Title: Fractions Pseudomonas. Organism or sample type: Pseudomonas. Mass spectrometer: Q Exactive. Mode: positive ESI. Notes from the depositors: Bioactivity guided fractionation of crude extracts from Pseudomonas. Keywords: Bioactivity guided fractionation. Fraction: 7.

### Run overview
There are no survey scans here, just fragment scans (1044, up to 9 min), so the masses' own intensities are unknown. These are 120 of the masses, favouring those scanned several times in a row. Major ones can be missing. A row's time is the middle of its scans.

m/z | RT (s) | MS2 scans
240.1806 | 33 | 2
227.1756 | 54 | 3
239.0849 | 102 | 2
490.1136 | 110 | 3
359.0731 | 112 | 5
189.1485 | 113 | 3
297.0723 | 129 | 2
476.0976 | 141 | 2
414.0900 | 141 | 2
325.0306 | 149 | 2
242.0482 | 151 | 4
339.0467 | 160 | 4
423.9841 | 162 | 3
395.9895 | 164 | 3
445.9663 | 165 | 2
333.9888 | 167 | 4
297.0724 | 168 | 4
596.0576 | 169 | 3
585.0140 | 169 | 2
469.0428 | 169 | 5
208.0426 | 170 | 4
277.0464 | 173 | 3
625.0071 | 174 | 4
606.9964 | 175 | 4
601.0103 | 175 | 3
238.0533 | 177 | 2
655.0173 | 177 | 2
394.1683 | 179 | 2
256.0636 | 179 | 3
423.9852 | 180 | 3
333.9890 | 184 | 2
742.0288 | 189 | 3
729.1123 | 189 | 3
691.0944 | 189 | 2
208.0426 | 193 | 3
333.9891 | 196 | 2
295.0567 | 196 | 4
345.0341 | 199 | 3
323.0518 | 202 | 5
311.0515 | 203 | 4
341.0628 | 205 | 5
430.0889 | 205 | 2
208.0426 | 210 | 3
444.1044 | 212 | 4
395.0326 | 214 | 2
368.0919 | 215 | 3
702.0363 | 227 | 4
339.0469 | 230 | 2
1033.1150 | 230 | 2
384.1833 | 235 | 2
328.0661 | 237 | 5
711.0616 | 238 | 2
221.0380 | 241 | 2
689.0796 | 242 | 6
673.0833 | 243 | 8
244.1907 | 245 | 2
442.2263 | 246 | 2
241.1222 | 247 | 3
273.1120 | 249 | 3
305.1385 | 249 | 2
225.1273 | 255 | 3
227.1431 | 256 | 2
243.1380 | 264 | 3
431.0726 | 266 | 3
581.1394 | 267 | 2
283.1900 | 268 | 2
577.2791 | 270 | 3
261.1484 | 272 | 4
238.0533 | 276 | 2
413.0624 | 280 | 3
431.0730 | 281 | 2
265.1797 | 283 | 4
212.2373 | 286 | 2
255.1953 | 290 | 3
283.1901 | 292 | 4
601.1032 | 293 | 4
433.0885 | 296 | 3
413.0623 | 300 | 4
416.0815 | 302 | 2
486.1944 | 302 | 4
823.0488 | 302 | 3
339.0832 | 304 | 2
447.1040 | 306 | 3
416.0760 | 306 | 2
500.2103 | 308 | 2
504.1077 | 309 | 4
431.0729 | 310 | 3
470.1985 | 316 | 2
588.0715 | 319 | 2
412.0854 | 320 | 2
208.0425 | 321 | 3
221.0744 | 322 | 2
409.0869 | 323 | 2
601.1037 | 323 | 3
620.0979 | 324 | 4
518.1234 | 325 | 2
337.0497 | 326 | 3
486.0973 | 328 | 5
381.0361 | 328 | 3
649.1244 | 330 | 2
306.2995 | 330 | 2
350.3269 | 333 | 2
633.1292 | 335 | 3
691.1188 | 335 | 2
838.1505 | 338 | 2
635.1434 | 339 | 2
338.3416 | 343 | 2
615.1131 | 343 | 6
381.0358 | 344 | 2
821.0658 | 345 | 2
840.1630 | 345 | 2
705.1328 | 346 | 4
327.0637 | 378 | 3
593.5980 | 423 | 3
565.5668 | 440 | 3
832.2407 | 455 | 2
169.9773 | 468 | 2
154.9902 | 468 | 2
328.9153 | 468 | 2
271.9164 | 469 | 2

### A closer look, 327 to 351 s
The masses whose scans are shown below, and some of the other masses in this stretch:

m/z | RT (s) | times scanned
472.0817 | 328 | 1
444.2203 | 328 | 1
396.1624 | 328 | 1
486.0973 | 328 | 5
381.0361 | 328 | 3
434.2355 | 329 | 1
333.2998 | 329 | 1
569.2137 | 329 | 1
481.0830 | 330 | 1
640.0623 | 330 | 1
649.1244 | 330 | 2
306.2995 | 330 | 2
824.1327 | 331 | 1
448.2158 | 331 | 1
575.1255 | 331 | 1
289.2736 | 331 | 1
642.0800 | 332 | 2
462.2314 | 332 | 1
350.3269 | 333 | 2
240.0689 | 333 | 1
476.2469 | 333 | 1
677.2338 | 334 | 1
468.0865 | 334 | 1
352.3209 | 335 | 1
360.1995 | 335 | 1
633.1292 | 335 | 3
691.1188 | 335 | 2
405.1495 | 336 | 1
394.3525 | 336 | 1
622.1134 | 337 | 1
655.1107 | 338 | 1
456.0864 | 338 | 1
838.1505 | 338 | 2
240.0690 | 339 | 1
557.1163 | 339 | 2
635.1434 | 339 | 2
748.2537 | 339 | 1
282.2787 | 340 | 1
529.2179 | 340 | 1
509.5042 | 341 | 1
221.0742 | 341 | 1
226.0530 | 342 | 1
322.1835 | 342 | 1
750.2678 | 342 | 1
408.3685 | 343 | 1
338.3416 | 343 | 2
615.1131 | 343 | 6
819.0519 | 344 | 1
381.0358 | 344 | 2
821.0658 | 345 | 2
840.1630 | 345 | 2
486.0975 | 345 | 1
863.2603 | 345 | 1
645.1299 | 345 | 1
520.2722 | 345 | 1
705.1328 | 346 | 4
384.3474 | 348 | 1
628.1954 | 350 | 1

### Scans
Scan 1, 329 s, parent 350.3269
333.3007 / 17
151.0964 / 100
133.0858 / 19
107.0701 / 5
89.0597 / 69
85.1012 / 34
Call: Tentatively 2-[2-(2-tridecoxyethoxy)ethoxy]ethanol, CCCCCCCCCCCCCOCCOCCOCCO or a related isomer (C19H40O4, [M+NH4]+). Confidence 0.57.
Fragment ions: 85.1012 C6H13+ | 107.0701 C4H11O3+ | 151.0964 C6H15O4+ | 333.3007 C19H41O4+ (NH3 lost)

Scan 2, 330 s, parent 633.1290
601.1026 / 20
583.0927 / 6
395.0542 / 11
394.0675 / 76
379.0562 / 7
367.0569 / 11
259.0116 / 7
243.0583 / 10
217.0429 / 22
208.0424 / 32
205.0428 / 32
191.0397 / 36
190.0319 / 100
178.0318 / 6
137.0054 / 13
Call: Best ion formula, uncertain: C31H29N4O5S3+. Confidence 0.67.
Fragment ions: 137.0054 C7H5OS+ | 178.0318 C9H8NOS+ | 190.0319 C10H8NOS+ | 191.0397 C10H9NOS+• | 205.0428 C10H9N2OS+ | 208.0424 C10H10NO2S+ | 583.0927 C30H23N4O3S3+ | 601.1026 C30H25N4O4S3+ (CH4O lost)

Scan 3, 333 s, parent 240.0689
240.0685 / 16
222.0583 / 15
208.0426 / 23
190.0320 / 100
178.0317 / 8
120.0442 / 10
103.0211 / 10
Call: C11H14NO3S+; most likely C11H13NO3S as [M+H]+. No structure assigned. Confidence 0.97.
Possible structures for C11H13NO3S [M+H]+ (probability): 0.09 COC(O)C1CSC(c2ccccc2O)=N1 (in silico) | 0.04 COCC1(O)CSC(c2ccccc2O)=N1 (in silico) | 0.03 COC1(CO)CSC(c2ccccc2O)=N1 (in silico) | 0.03 COC1SC(c2ccccc2O)=NC1CO (in silico) | 0.81 other
Fragment ions: 103.0211 C4H7OS+ | 120.0442 C7H6NO+ | 178.0317 C9H8NOS+ (C2H6O2 lost) | 190.0320 C10H8NOS+ | 208.0426 C10H10NO2S+ (CH4O lost) | 222.0583 C11H12NO2S+ (H2O lost) | 240.0685 C11H14NO3S+ precursor

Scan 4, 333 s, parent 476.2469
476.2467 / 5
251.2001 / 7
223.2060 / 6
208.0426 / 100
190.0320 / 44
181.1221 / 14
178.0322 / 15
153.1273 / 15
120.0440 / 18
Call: Formula candidates: C26H38NO5S+, score 0.65; C20H39NNaO10+, score 0.31. If C26H38NO5S+: fragment formulas: 251.2001 C16H27O2+, 223.2060 C15H27O+, 208.0426 C10H10NO2S+, 190.0320 C10H8NOS+, 181.1221 C11H17O2+, 178.0322 C9H8NOS+, 153.1273 C10H17O+, 120.0440 C7H6NO+.

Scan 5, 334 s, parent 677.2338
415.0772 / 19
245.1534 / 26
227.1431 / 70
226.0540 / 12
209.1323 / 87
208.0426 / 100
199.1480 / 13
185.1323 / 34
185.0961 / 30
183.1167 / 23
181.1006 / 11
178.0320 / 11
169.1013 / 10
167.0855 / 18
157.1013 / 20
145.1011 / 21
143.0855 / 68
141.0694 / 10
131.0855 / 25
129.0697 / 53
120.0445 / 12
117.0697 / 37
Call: By mass alone: 169.1013 C13H13+, 157.1013 C12H13+, 145.1011 C11H13+, 143.0855 C11H11+, 141.0694 C11H9+, 131.0855 C10H11+, 129.0697 C10H9+, 117.0697 C9H9+. Formula candidates: C27H41N4O14S+, score 0.17.

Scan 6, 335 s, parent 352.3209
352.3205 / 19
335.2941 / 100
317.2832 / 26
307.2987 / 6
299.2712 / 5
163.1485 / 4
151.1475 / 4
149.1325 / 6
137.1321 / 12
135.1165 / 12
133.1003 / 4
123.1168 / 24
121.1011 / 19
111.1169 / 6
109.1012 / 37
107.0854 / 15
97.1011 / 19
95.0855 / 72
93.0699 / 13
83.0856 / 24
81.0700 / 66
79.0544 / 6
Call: C22H42NO2+; most likely C22H38O2 as [M+NH4]+. No structure assigned. Confidence 0.77.
Fragment ions: 79.0544 C6H7+ | 81.0700 C6H9+ | 83.0856 C6H11+ | 93.0699 C7H9+ | 95.0855 C7H11+ | 97.1011 C7H13+ | 107.0854 C8H11+ | 109.1012 C8H13+ | 111.1169 C8H15+ | 121.1011 C9H13+ | 123.1168 C9H15+ | 133.1003 C10H13+ | 135.1165 C10H15+ | 137.1321 C10H17+ | 149.1325 C11H17+ | 151.1475 C11H19+ | 163.1485 C12H19+ | 307.2987 C21H39O+ (CH3NO lost) | 317.2832 C22H37O+ (H2O + NH3 lost) | 335.2941 C22H39O2+ (NH3 lost) | 352.3205 C22H42NO2+ precursor

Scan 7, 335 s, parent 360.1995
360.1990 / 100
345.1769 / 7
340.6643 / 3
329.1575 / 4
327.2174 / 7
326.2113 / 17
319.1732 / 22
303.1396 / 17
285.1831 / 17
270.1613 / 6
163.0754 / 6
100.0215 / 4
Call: Losses from the precursor: CH5N to 329.1575, H2S to 326.2113.

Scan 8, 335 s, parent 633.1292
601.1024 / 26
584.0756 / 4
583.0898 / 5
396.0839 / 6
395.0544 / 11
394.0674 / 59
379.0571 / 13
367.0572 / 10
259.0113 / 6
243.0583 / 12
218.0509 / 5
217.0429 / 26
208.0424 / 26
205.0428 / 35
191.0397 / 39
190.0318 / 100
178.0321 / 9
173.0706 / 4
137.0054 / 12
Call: Best ion formula, uncertain: C31H29N4O5S3+. Confidence 0.67.
Fragment ions: 137.0054 C7H5OS+ | 173.0706 C10H9N2O+ | 178.0321 C9H8NOS+ | 190.0318 C10H8NOS+ | 191.0397 C10H9NOS+• | 205.0428 C10H9N2OS+ | 208.0424 C10H10NO2S+ | 259.0113 C11H7N4S2+ | 583.0898 C30H23N4O3S3+ | 584.0756 C30H22N3O4S3+ | 601.1024 C30H25N4O4S3+ (CH4O lost)

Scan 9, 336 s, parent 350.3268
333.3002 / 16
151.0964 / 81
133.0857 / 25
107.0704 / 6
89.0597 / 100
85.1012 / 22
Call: C19H44NO4+; most likely C19H40O4 as [M+NH4]+. No structure assigned. Confidence 0.93.
Possible structures for C19H40O4 [M+NH4]+ (probability): 0.50 2-[2-(2-tridecoxyethoxy)ethoxy]ethanol, CCCCCCCCCCCCCOCCOCCOCCO | 0.09 2-[2-(2-tridecan-2-yloxyethoxy)ethoxy]ethanol, CCCCCCCCCCCC(C)OCCOCCOCCO | 0.41 other
Fragment ions: 85.1012 C6H13+ | 107.0704 C4H11O3+ | 151.0964 C6H15O4+ | 333.3002 C19H41O4+ (NH3 lost)

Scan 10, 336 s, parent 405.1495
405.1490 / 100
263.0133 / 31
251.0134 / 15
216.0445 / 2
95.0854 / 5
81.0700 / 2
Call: By mass alone: 95.0854 C7H11+, 81.0700 C6H9+. Formula candidates: C16H25N2O10+, score 0.34; C22H27Cl2N2O+, score 0.22.

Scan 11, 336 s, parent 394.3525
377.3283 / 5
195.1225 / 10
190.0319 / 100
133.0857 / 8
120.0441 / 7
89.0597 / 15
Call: The ion is C21H48NO5+. This scan alone may not settle the call. Much of the strong signal is not assigned to this ion.

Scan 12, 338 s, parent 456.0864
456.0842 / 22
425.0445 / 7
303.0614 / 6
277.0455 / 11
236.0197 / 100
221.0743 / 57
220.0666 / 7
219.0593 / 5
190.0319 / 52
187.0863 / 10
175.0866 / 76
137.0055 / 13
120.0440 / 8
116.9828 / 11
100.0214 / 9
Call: Formula candidates: C21H18N3O7S+, score 0.28.

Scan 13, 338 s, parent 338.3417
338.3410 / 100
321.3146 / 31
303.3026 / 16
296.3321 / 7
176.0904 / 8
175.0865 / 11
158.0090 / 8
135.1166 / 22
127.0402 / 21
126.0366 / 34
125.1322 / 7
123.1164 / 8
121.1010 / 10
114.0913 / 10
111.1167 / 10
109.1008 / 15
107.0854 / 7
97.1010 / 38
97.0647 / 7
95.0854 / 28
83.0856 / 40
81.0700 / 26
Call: Tentatively the lipid FA 22:1 amide (C22H43NO, [M+H]+). Confidence 0.55.
Fragment ions: 81.0700 C6H9+ | 83.0856 C6H11+ | 95.0854 C7H11+ | 97.0647 C6H9O+ | 97.1010 C7H13+ | 107.0854 C8H11+ | 109.1008 C8H13+ | 111.1167 C8H15+ | 114.0913 C6H12NO+ | 121.1010 C9H13+ | 123.1164 C9H15+ | 125.1322 C9H17+ | 135.1166 C10H15+ | 296.3321 C20H42N+ (C2H2O lost) | 321.3146 C22H41O+ (NH3 lost) | 338.3410 C22H44NO+ precursor

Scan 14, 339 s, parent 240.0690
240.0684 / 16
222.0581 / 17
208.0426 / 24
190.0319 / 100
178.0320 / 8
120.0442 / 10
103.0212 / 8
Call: C11H14NO3S+; most likely C11H13NO3S as [M+H]+. No structure assigned. Confidence 0.97.
Possible structures for C11H13NO3S [M+H]+ (probability): 0.09 COC(O)C1CSC(c2ccccc2O)=N1 (in silico) | 0.04 COCC1(O)CSC(c2ccccc2O)=N1 (in silico) | 0.03 COC1(CO)CSC(c2ccccc2O)=N1 (in silico) | 0.03 COC1SC(c2ccccc2O)=NC1CO (in silico) | 0.81 other
Fragment ions: 103.0212 C4H7OS+ | 120.0442 C7H6NO+ | 178.0320 C9H8NOS+ (C2H6O2 lost) | 190.0319 C10H8NOS+ | 208.0426 C10H10NO2S+ (CH4O lost) | 222.0581 C11H12NO2S+ (H2O lost) | 240.0684 C11H14NO3S+ precursor

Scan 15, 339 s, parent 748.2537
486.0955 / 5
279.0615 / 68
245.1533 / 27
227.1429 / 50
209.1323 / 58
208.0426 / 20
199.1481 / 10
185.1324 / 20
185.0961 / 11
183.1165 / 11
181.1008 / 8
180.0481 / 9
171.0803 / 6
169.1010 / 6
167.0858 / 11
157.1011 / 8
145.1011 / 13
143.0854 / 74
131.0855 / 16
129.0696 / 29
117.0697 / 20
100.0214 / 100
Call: By mass alone: 169.1010 C13H13+, 157.1011 C12H13+, 145.1011 C11H13+, 143.0854 C11H11+, 131.0855 C10H11+, 129.0696 C10H9+, 117.0697 C9H9+.

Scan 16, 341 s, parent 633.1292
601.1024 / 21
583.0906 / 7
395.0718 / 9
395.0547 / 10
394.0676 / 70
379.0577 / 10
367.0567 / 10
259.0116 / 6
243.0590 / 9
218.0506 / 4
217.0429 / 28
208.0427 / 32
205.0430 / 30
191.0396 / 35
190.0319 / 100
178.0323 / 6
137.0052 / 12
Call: Best ion formula, uncertain: C31H29N4O5S3+. Confidence 0.67.
Fragment ions: 137.0052 C7H5OS+ | 178.0323 C9H8NOS+ | 190.0319 C10H8NOS+ | 191.0396 C10H9NOS+• | 205.0430 C10H9N2OS+ | 208.0427 C10H10NO2S+ | 583.0906 C30H23N4O3S3+ | 601.1024 C30H25N4O4S3+ (CH4O lost)

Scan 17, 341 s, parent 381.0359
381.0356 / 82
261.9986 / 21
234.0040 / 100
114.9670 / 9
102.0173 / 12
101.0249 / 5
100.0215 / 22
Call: Best ion formula, uncertain: C19H13N2O3S2+. Confidence 0.67.
Fragment ions: 114.9670 C4H3S2+ | 234.0040 C11H8NOS2+ | 261.9986 C12H8NO2S2+ | 381.0356 C19H13N2O3S2+ precursor

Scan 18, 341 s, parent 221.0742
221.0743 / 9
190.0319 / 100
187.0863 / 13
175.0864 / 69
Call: The ion is C11H13N2OS+. Confidence 0.99.
Fragment ions: 175.0864 C10H11N2O+ (CH2S lost) | 187.0863 C11H11N2O+ (H2S lost) | 190.0319 C10H8NOS+ (CH5N lost) | 221.0743 C11H13N2OS+ precursor

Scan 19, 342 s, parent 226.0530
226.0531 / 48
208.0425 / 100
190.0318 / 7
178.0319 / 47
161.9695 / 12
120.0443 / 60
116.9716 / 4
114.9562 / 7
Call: C10H12NO3S+; most likely C10H11NO3S as [M+H]+. No structure assigned. Confidence 0.95.
Possible structures for C10H11NO3S [M+H]+ (probability): 0.05 OCC1N=C(c2ccccc2O)SC1O (in silico) | 0.04 Oc1ccccc1C1=NC(C(O)O)CS1 (in silico) | 0.03 OCC1(O)CSC(c2ccccc2O)=N1 (in silico) | 0.88 other
Fragment ions: 120.0443 C7H6NO+ | 178.0319 C9H8NOS+ (CH4O2 lost) | 190.0318 C10H8NOS+ (2 H2O lost) | 208.0425 C10H10NO2S+ (H2O lost) | 226.0531 C10H12NO3S+ precursor

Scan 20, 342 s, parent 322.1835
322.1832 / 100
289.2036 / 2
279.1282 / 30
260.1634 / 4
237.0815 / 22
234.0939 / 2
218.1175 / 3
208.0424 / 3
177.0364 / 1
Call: Best ion formula, uncertain: C18H28NO2S+. Confidence 0.53.
Fragment ions: 177.0364 C10H9OS+ | 208.0424 C10H10NO2S+ | 218.1175 C13H16NO2+ | 234.0939 C13H16NOS+ (C5H12O lost) | 237.0815 C12H15NO2S+• | 260.1634 C16H22NO2+ (C2H6S lost) | 279.1282 C15H21NO2S+• | 322.1832 C18H28NO2S+ precursor

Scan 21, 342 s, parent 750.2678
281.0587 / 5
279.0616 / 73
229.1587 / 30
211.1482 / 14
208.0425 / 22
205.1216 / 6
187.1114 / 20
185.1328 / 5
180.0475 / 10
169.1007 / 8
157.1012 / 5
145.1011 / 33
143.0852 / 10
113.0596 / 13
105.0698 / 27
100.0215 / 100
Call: By mass alone: 169.1007 C13H13+, 145.1011 C11H13+, 143.0852 C11H11+, 113.0596 C6H9O2+, 105.0698 C8H9+.

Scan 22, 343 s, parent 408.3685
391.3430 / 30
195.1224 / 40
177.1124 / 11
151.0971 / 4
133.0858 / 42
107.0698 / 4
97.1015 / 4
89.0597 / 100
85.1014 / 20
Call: Tentatively 2-[2-[2-(2-tetradecoxyethoxy)ethoxy]ethoxy]ethanol, CCCCCCCCCCCCCCOCCOCCOCCOCCO or a related isomer (C22H46O5, [M+NH4]+). Confidence 0.68.
Fragment ions: 85.1014 C6H13+ | 97.1015 C7H13+ | 107.0698 C4H11O3+ | 151.0971 C6H15O4+ | 195.1224 C8H19O5+ | 391.3430 C22H47O5+ (NH3 lost)

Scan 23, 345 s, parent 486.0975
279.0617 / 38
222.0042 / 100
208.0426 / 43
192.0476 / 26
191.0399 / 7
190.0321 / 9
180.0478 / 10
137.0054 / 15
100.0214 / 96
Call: Best ion formula, uncertain: C23H24N3O3S3+. Confidence 0.64.
Fragment ions: 100.0214 C4H6NS+ | 137.0054 C7H5OS+ | 180.0478 C9H10NOS+ | 190.0321 C10H8NOS+ | 192.0476 C10H10NOS+ | 208.0426 C10H10NO2S+ | 222.0042 C10H8NOS2+ | 279.0617 C13H15N2OS2+

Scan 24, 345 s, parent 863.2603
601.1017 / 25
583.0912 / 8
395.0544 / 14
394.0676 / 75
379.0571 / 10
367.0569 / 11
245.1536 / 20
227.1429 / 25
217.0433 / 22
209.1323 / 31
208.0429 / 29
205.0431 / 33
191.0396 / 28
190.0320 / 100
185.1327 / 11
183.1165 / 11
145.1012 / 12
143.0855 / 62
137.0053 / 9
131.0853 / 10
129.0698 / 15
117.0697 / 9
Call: By mass alone: 145.1012 C11H13+, 143.0855 C11H11+, 131.0853 C10H11+, 129.0698 C10H9+, 117.0697 C9H9+.

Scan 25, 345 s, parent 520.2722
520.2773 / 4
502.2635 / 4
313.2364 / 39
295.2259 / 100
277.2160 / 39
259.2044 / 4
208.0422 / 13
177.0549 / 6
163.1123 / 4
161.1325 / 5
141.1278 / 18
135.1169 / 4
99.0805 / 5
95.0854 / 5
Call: Formula candidates: C28H42NO6S+, score 0.82. Top candidate: [M+H]+ of C28H41NO6S. If C28H42NO6S+: fragment formulas: 502.2635 C28H40NO5S+, 313.2364 C18H33O4+, 295.2259 C18H31O3+, 277.2160 C18H29O2+, 259.2044 C18H27O+, 208.0422 C10H10NO2S+, 177.0549 C10H9O3+, 163.1123 C11H15O+, 161.1325 C12H17+, 141.1278 C9H17O+, 135.1169 C10H15+, 99.0805 C6H11O+, 95.0854 C7H11+.

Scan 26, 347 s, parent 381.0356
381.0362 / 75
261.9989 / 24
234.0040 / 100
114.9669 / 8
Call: Best ion formula, uncertain: C19H13N2O3S2+. Confidence 0.67.
Fragment ions: 114.9669 C4H3S2+ | 234.0040 C11H8NOS2+ | 261.9989 C12H8NO2S2+ | 381.0362 C19H13N2O3S2+ precursor

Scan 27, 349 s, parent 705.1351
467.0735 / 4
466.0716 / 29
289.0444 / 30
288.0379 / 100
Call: Formula candidates: C18H34N4O23P+, score 0.09.

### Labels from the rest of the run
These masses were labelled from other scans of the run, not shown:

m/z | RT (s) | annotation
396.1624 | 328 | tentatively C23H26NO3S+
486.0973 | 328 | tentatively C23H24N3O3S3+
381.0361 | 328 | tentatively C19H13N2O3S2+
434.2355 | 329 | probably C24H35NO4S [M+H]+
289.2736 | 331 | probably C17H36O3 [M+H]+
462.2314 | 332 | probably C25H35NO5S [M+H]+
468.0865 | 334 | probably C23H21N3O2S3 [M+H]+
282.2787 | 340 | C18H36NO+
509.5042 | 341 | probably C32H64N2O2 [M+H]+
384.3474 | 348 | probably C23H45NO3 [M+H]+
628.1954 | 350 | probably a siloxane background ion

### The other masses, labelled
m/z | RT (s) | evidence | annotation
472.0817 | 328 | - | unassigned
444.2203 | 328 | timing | probably [M+H-H2O]+ of the molecule that gives 462.2314 (C25H35NO5S)
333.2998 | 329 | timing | probably [M+H]+ of the molecule that gives 350.3269 (tentatively 2-[2-(2-tridecoxyethoxy)ethoxy]ethanol or an isomer), usually a lab contaminant
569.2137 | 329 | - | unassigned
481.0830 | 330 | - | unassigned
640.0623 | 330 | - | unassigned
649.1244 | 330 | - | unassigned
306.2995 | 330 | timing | probably [M+NH4]+ of the molecule that gives 289.2736 (C17H36O3)
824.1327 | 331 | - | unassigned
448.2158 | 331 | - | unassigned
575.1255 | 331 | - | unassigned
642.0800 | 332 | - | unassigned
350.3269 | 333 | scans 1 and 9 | tentatively 2-[2-(2-tridecoxyethoxy)ethoxy]ethanol or an isomer, C19H40O4 [M+NH4]+, usually a lab contaminant
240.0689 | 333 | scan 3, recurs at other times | probably C11H13NO3S [M+H]+ (perhaps background, or a peak's tail)
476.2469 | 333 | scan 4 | unassigned
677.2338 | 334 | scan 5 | unassigned
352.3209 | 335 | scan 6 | probably C22H38O2 [M+NH4]+
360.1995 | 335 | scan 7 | unassigned
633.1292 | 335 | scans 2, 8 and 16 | tentatively C31H29N4O5S3+
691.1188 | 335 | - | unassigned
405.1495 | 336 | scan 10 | unassigned
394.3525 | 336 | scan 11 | probably C21H48NO5+ (the spectrum may be mixed)
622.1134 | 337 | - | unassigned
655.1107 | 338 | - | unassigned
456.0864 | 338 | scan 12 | unassigned
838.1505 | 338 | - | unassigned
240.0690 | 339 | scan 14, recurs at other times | probably C11H13NO3S [M+H]+ (perhaps background, or a peak's tail)
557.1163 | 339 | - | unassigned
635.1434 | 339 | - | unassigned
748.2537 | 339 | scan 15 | unassigned
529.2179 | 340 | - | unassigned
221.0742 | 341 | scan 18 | C11H13N2OS+
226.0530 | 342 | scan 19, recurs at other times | probably C10H11NO3S [M+H]+ (perhaps background, or a peak's tail)
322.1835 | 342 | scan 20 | tentatively C18H28NO2S+
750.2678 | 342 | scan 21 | unassigned
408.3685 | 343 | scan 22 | tentatively 2-[2-[2-(2-tetradecoxyethoxy)ethoxy]ethoxy]ethanol or an isomer, C22H46O5 [M+NH4]+, usually a lab contaminant
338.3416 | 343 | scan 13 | tentatively FA 22:1 amide, C22H43NO [M+H]+, usually a lab contaminant
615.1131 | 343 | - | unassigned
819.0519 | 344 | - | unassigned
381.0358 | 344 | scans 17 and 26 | tentatively C19H13N2O3S2+
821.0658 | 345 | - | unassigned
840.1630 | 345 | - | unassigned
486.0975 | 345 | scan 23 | tentatively C23H24N3O3S3+
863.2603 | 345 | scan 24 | unassigned
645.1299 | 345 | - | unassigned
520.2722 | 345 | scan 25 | unassigned
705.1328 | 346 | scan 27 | unassigned

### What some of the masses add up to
- At 331 s, 2 masses probably come from one molecule, C17H36O3: 289.2736 [M+H]+ and 306.2995 [M+NH4]+.
- At 332 s, 2 masses probably come from one molecule, C25H35NO5S: 462.2314 [M+H]+ and 444.2203 [M+H-H2O]+.
- At 333 s, 2 masses probably come from one molecule, tentatively 2-[2-(2-tridecoxyethoxy)ethoxy]ethanol or an isomer (C19H40O4), usually a lab contaminant: 350.3269 [M+NH4]+ and 333.2998 [M+H]+.